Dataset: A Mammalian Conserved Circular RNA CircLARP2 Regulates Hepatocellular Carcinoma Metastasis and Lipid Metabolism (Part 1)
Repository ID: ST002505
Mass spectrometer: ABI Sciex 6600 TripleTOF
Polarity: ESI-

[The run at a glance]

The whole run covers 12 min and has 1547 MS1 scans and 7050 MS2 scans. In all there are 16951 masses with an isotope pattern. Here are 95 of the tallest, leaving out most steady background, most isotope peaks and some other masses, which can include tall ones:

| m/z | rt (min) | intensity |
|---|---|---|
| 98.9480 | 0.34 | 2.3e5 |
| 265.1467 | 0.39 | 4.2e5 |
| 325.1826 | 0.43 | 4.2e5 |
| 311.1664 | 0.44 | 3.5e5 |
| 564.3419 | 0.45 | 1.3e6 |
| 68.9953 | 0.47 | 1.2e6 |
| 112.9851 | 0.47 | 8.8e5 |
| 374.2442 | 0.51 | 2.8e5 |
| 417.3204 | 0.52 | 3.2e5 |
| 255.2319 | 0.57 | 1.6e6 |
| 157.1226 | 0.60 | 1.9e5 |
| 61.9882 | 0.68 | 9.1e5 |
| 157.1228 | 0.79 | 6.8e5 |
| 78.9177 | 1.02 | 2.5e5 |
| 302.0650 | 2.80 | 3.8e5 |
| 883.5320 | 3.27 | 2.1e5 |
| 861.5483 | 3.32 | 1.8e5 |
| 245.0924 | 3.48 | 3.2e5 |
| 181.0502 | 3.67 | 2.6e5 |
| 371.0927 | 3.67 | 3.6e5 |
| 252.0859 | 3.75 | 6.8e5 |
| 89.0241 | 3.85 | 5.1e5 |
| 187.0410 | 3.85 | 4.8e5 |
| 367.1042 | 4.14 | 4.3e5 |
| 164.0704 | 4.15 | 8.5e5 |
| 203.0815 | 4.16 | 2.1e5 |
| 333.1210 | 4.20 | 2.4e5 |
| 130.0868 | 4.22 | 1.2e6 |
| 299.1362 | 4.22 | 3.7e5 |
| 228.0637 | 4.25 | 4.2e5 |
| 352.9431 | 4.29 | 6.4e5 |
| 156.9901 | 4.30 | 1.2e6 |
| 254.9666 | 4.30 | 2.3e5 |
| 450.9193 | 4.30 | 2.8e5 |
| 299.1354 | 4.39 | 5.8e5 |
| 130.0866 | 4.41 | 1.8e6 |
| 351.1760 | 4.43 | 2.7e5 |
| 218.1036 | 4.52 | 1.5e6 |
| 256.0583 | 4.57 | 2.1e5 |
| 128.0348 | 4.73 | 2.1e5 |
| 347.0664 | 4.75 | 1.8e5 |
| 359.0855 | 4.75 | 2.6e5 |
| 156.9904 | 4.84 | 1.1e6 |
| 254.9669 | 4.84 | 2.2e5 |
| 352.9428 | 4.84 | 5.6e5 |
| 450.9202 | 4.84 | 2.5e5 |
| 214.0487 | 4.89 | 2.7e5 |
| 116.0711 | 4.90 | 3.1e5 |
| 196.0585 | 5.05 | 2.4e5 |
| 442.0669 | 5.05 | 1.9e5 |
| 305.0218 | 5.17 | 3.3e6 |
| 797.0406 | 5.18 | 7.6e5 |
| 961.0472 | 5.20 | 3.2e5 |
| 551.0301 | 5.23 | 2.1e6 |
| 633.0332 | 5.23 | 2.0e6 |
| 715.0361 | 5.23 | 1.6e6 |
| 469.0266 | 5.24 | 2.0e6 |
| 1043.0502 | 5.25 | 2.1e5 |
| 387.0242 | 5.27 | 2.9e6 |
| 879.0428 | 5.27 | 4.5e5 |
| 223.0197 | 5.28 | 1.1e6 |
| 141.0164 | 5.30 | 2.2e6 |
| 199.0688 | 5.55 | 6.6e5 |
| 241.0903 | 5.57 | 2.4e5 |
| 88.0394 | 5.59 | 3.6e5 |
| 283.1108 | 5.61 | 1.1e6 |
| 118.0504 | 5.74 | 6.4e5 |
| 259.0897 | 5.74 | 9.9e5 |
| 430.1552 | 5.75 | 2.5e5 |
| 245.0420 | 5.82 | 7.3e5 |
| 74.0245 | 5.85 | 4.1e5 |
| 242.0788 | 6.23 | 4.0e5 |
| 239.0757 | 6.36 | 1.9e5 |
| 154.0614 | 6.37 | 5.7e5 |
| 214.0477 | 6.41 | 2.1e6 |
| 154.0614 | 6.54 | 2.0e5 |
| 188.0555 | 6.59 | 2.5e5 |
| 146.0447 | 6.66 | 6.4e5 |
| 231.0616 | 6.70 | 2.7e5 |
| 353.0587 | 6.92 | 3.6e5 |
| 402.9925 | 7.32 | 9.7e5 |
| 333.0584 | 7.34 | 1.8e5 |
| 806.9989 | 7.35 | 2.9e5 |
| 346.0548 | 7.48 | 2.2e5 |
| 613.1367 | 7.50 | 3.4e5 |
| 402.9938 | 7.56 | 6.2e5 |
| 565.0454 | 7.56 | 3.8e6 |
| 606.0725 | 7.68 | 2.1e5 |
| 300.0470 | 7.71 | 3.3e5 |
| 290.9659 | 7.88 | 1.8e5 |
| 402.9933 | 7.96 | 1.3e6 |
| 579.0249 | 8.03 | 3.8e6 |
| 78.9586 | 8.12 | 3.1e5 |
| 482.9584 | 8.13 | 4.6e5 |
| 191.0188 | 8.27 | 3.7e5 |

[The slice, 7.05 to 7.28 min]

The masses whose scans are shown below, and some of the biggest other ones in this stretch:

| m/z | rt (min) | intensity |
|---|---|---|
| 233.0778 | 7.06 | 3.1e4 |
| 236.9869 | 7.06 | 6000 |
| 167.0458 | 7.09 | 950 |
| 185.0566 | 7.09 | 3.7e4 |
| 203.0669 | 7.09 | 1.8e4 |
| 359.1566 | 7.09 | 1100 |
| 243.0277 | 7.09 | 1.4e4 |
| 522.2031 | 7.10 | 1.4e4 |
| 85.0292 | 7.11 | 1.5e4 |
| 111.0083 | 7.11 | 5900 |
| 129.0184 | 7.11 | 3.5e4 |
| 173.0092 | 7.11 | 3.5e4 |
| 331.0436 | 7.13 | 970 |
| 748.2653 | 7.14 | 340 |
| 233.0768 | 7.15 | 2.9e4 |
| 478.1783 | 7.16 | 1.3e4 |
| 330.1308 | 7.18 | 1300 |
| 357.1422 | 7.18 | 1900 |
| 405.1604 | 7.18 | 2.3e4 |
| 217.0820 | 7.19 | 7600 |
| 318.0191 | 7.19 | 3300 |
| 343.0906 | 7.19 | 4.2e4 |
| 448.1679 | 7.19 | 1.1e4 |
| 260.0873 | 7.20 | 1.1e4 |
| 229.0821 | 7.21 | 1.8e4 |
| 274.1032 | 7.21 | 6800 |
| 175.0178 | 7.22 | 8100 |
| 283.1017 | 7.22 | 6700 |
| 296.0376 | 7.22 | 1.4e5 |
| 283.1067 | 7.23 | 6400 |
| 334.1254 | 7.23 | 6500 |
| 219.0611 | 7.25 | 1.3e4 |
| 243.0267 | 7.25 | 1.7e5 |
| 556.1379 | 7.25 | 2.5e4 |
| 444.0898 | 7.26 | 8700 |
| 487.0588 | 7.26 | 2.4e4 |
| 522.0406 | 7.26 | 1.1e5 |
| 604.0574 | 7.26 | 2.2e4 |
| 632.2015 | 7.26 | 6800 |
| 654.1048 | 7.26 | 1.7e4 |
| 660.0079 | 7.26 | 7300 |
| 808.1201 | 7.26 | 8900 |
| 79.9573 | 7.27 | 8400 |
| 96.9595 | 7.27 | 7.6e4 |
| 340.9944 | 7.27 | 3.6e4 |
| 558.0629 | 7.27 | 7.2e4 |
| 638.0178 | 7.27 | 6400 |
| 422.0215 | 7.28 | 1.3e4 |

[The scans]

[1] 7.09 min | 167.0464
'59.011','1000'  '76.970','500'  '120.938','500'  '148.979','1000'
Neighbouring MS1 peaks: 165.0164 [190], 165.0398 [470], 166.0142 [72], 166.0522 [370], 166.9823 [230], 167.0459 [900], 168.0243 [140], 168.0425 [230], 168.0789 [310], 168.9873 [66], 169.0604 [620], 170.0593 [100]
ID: Ion formula C5H12O4P-; adduct and structure open. May be an in-source fragment. Some main peaks are unassigned, so the spectrum may be mixed.

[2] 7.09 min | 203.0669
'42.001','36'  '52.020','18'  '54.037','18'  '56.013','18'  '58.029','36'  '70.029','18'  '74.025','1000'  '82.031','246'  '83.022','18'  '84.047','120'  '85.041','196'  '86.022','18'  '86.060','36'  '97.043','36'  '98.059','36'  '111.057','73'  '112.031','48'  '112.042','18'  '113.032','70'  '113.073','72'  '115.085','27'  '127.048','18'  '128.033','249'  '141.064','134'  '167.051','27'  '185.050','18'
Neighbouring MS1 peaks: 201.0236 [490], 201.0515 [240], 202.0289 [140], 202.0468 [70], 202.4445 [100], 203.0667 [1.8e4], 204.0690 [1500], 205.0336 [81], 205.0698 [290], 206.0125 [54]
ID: Ion formula C7H11N2O5-; adduct and structure open. Class: Carboxylic acids and derivatives.
Assigned peaks:
113.073: C5H9N2O-
111.057: C5H7N2O-
85.041: C3H5N2O-
82.031: C4H4NO-
74.025: C2H4NO2-

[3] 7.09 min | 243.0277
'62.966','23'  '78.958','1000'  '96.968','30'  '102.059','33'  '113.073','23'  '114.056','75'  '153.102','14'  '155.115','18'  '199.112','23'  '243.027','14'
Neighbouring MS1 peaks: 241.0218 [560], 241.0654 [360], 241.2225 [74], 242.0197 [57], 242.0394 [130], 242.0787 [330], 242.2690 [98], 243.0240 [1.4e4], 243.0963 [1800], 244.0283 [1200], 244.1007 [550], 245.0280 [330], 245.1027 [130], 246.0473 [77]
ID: Likely formula C6H13O8P ([M-H]-, ion C6H12O8P-).
Assigned peaks:
243.027: C6H12O8P- (precursor)
78.958: O3P-

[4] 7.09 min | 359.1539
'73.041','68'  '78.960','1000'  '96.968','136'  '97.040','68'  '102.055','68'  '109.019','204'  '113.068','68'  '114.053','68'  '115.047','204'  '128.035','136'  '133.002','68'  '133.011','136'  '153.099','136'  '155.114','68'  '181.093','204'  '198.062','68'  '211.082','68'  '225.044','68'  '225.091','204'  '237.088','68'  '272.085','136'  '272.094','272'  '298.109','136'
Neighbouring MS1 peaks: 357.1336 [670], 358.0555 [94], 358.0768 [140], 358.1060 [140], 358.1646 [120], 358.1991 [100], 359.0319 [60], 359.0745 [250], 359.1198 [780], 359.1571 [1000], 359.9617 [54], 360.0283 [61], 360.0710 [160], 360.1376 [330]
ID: Fragments with one fitting formula: 102.055 C4H8NO2-, 73.041 C2H5N2O-. No formula scored well. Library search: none. The spectrum may be mixed.

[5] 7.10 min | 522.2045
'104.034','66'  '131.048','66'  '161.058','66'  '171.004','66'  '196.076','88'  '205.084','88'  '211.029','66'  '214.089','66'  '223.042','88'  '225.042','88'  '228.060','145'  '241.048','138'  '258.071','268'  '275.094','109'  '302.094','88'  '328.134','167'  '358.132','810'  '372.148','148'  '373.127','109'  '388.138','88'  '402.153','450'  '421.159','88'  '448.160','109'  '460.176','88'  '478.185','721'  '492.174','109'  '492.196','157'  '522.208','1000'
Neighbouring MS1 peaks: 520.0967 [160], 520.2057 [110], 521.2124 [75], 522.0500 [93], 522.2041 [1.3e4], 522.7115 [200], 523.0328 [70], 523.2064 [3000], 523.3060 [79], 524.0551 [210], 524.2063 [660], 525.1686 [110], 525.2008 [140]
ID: Mass differences fit CH2O to 492.196. Fragments with one fitting formula: 104.034 C3H6NO3-. No formula scored well. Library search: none.

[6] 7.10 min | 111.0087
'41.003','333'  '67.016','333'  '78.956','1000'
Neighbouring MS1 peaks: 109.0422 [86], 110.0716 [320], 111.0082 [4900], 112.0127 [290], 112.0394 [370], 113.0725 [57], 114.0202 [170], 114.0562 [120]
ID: Likely formula C5H4O3 ([M-H]-, ion C5H3O3-). Some main peaks are unassigned, so the spectrum may be mixed.

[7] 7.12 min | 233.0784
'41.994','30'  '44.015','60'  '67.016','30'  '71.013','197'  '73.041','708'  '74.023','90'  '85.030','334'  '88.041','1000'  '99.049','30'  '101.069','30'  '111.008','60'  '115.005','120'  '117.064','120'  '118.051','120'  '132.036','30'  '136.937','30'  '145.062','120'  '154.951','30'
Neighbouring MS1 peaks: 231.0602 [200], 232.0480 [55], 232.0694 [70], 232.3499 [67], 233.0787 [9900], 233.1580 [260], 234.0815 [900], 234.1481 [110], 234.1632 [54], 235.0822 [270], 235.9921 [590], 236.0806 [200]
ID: Tentatively Thr-Asp, CC(O)C(N)C(=O)NC(CC(=O)O)C(=O)O or a related isomer (C8H14N2O6, [M-H]-). Class: Carboxylic acids and derivatives.
Assigned peaks:
145.062: C5H9N2O3-
118.051: C4H8NO3-
111.008: C5H3O3-
88.041: C3H6NO2-
85.030: C4H5O2-
73.041: C2H5N2O-
71.013: C3H3O2-
44.015: CH2NO-

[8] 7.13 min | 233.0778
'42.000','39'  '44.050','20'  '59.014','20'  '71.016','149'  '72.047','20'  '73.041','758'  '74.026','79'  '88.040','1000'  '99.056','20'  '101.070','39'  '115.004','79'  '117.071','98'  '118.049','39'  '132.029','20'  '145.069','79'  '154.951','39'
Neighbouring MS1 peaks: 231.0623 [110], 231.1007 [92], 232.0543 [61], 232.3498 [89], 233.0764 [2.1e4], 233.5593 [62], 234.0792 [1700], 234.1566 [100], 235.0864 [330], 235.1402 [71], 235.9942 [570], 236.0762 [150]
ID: Likely formula C8H14N2O6 ([M-H]-, ion C8H13N2O6-). Class: Carboxylic acids and derivatives.
Structure candidates for C8H14N2O6 [M-H]-, most likely first:
Thr-Asp, CC(O)C(N)C(=O)NC(CC(=O)O)C(=O)O (0.53)
something else (0.47)
Assigned peaks:
115.004: C4H3O4-
88.040: C3H6NO2-
74.026: C2H4NO2-
73.041: C2H5N2O-

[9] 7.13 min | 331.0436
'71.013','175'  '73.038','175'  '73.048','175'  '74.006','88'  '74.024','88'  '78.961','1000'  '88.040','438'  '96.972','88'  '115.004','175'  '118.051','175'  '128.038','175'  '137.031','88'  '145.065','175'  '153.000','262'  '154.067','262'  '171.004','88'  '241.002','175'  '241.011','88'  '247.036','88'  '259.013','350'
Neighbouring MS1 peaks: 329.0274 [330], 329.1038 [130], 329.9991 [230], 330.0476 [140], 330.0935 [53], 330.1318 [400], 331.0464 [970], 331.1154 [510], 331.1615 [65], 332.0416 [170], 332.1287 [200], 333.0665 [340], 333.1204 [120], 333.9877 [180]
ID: Ion formula C9H16O11P-; adduct and structure open. This scan alone may not settle the call. Some main peaks are unassigned, so the spectrum may be mixed.

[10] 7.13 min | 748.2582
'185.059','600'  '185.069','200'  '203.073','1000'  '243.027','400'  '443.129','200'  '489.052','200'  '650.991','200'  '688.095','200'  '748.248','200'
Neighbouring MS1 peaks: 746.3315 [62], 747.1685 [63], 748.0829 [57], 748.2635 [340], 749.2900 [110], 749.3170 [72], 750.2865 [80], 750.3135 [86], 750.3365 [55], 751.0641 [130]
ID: Tentative formulas, best first: C32H47NO17P- 0.21. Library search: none. The spectrum may be mixed.

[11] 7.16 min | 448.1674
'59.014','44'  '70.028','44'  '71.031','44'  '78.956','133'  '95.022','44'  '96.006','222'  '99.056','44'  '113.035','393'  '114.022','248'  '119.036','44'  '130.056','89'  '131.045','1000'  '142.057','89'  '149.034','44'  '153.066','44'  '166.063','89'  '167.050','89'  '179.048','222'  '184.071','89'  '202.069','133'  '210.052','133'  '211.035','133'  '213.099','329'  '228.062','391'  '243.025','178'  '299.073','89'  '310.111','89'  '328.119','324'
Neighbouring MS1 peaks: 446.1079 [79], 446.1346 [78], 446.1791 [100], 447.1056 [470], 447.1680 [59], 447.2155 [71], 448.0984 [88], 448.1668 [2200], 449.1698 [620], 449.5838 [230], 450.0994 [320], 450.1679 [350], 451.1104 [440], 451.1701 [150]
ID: Likely formula C16H27N5O10 ([M-H]-, ion C16H26N5O10-). This scan alone may not settle the call.
Assigned peaks:
299.073: C8H15N2O10-
243.025: C8H7N2O7-
228.062: C8H10N3O5-
211.035: C8H7N2O5-
210.052: C8H8N3O4-
202.069: C3H12N3O7-
179.048: C8H7N2O3-
167.050: C12H7O-
166.063: C7H8N3O2-
153.066: C7H9N2O2-
113.035: C4H5N2O2-
99.056: C4H7N2O-
59.014: C2H3O2-

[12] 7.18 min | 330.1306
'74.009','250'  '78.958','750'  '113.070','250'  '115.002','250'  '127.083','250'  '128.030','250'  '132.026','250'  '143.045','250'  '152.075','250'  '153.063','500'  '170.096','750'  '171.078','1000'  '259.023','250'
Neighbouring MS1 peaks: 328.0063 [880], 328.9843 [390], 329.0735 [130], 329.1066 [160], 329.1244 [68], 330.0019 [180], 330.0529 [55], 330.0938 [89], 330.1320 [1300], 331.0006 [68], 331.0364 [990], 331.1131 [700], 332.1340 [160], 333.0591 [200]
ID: Fragments with one fitting formula: 143.045 C5H7N2O3-, 115.002 C4H3O4-. No formula scored well. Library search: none.

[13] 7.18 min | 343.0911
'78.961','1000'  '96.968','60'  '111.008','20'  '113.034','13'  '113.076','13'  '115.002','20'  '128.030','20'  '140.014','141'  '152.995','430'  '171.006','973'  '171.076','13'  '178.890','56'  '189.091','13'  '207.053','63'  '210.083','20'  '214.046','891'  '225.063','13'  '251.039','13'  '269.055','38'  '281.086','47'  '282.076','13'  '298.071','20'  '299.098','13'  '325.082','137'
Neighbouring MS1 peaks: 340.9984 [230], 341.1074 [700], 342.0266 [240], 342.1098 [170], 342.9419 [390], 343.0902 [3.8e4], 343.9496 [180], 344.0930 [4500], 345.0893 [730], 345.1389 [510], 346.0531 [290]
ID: Likely formula C10H21N2O9P ([M-H]-, ion C10H20N2O9P-).

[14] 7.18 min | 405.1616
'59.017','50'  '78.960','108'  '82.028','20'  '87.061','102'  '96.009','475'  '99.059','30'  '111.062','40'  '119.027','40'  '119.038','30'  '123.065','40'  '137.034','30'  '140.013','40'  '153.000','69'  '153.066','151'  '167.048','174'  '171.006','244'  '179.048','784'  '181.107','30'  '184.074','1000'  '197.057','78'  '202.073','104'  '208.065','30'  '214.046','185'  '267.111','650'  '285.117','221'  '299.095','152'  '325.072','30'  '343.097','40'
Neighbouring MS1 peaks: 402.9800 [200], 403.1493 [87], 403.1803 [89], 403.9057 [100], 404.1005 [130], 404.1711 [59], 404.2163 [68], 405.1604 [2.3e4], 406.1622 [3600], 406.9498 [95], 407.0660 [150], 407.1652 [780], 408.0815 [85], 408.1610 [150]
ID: Likely formula C15H26N4O9 ([M-H]-, ion C15H25N4O9-).
Structure candidates for C15H26N4O9 [M-H]-, most likely first:
CC(=O)NC1C(NC(=O)CC(NC(=O)C(C)N)C(=O)O)OC(CO)C(O)C1O (in silico) (0.19)
something else (0.81)
Assigned peaks:
214.046: C7H8N3O5-
202.073: C8H12NO5-
197.057: C8H9N2O4-
179.048: C8H7N2O3-
153.066: C7H9N2O2-
96.009: C4H2NO2-

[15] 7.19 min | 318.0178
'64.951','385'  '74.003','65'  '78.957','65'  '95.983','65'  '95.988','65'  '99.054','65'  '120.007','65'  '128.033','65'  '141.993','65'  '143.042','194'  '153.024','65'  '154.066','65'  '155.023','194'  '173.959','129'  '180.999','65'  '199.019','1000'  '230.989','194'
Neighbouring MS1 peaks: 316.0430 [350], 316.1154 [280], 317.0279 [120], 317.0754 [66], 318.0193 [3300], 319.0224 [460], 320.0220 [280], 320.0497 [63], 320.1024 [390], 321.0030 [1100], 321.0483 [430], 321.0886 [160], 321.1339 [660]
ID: Tentatively Cystinylglycine, NC(CSSCC(N)C(=O)NCC(=O)O)C(=O)O or a related isomer (C8H15N3O5S2, [M+Na-2H]-). Class: Carboxylic acids and derivatives. Another ion of the same compound would help confirm this.
Assigned peaks:
199.019: C7H7N2O3S-
180.999: C5H9O3S2-
141.993: C3H5NNaO2S-
128.033: C3H7NNaO3-
120.007: C4H3NNaO2-
99.054: C2H8N2NaO-
95.988: C2H3NNaS-
64.951: HS2-

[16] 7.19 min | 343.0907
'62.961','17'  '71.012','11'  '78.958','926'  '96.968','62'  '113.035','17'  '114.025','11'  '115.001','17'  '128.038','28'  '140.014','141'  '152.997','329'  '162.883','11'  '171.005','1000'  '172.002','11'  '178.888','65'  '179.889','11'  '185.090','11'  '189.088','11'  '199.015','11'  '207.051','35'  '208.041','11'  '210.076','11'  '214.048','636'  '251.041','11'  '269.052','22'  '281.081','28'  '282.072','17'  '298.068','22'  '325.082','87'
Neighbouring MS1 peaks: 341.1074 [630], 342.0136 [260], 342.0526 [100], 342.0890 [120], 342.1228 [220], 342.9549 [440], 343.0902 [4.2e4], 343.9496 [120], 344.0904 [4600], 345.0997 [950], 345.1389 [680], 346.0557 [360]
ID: Likely formula C10H21N2O9P ([M-H]-, ion C10H20N2O9P-). Class: Carboxylic acids and derivatives.
Structure candidates for C10H21N2O9P [M-H]-, most likely first:
NC(CCC(=O)NCCOP(=O)(O)OCC(O)CO)C(=O)O (in silico) (0.20)
NC(=O)CCC(NCCOP(=O)(O)OCC(O)CO)C(=O)O (in silico) (0.03)
something else (0.77)
Assigned peaks:
325.082: C10H18N2O8P-
214.048: C5H13NO6P-
171.005: C5H3N2O5-
152.997: C3H6O5P-
96.968: H2O4P-
78.958: O3P-

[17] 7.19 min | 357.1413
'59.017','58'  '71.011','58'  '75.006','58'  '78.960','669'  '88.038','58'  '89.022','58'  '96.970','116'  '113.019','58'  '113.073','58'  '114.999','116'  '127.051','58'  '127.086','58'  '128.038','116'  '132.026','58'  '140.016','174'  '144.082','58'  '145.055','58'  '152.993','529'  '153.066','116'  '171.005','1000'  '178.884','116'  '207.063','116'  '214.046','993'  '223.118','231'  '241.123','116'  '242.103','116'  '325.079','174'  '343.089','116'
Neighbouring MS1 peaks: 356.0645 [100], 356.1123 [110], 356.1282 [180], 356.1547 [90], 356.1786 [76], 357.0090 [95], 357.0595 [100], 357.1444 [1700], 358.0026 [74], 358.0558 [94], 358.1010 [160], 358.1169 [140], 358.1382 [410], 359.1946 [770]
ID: Fragments with one fitting formula: 144.082 C10H10N-, 113.073 C5H9N2O-. No formula scored well. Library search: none.

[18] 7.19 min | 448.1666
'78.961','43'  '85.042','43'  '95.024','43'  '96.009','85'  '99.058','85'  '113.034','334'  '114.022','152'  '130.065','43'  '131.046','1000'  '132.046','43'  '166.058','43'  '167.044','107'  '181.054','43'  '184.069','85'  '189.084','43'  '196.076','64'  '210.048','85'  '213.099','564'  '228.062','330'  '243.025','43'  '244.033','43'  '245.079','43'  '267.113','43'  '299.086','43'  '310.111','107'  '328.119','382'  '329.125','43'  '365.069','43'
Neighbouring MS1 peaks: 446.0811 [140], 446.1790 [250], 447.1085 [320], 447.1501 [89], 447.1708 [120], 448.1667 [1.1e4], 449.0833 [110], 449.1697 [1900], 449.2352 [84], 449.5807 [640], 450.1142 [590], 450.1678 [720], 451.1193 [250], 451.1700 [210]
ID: Likely formula C16H27N5O10 ([M-H]-, ion C16H26N5O10-). This scan alone may not settle the call.
Assigned peaks:
245.079: C9H13N2O6-
244.033: C6H6N5O6-
243.025: C8H7N2O7-
228.062: C8H10N3O5-
196.076: C13H10NO-
132.046: C8H6NO-
131.046: C4H7N2O3-
130.065: C9H8N-
99.058: C4H7N2O-
96.009: C4H2NO2-
95.024: C4H3N2O-
85.042: C3H5N2O-

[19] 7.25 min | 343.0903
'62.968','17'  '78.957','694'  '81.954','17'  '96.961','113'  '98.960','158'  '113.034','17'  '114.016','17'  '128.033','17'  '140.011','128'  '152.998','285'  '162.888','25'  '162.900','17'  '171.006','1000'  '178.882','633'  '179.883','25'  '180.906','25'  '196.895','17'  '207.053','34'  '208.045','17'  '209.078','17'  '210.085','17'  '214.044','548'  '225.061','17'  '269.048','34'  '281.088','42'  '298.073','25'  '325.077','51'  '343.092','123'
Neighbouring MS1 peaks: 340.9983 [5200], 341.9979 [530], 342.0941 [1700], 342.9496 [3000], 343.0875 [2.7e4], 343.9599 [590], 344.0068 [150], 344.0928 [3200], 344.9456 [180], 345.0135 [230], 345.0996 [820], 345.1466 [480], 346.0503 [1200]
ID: Ion formula probably C10H20N2O9P-. The call may need more than this one scan.

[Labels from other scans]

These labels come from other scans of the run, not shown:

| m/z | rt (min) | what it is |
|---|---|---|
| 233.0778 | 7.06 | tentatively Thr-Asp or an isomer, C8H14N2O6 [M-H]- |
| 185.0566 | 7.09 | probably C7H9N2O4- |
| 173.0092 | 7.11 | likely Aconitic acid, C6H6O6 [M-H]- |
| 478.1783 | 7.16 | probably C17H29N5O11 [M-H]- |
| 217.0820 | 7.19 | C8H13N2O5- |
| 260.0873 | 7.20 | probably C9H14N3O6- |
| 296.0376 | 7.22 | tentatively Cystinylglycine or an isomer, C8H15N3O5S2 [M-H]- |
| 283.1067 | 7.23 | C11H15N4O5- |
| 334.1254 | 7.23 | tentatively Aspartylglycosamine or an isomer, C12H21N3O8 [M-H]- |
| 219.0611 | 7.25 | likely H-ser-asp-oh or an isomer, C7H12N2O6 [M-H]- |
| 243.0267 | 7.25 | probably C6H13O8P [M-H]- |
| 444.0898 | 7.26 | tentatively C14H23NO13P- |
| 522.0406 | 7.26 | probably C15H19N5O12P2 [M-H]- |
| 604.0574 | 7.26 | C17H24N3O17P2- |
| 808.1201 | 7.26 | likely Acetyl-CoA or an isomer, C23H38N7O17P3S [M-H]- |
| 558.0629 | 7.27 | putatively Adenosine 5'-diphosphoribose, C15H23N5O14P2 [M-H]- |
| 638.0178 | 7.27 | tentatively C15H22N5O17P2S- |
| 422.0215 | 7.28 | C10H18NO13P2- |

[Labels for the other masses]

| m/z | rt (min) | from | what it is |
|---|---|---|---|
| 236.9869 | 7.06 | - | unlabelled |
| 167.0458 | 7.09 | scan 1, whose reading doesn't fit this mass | unlabelled |
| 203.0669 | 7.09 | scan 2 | C7H11N2O5- |
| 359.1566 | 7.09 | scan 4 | unlabelled |
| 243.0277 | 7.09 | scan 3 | probably C6H13O8P [M-H]- |
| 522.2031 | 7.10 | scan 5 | unlabelled |
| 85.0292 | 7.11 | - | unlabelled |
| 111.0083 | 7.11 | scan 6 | probably C5H4O3 [M-H]- (the spectrum may be mixed) |
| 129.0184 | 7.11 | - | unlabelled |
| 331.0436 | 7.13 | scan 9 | probably C9H16O11P- (the spectrum may be mixed) |
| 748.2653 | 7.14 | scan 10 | unlabelled |
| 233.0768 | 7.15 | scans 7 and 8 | tentatively Thr-Asp or an isomer, C8H14N2O6 [M-H]- |
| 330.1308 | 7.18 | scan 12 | unlabelled |
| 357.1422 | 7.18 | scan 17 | unlabelled |
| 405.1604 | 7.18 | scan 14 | probably C15H26N4O9 [M-H]- |
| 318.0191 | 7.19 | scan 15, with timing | probably [M+Na-2H]- of the molecule that gives 296.0376 (tentatively Cystinylglycine or an isomer) |
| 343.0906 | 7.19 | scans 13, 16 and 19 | probably C10H21N2O9P [M-H]- |
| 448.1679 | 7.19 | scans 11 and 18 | probably C16H27N5O10 [M-H]- |
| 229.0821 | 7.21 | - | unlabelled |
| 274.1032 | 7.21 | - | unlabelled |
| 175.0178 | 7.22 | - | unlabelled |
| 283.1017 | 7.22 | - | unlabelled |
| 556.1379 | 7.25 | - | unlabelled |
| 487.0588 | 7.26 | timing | probably [2M-H]- of the molecule that gives 243.0267 (C6H13O8P) |
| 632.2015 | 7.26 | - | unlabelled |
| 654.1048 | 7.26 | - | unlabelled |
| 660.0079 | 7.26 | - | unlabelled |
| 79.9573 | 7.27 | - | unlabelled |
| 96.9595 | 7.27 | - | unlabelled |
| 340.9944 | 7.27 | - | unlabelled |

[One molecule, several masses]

- At 7.22 min, 2 masses probably come from one molecule, tentatively Cystinylglycine or an isomer (C8H15N3O5S2): 296.0376 [M-H]- and 318.0191 [M+Na-2H]-.
- At 7.25 min, 2 masses probably come from one molecule, C6H13O8P: 243.0267 [M-H]- and 487.0588 [2M-H]-.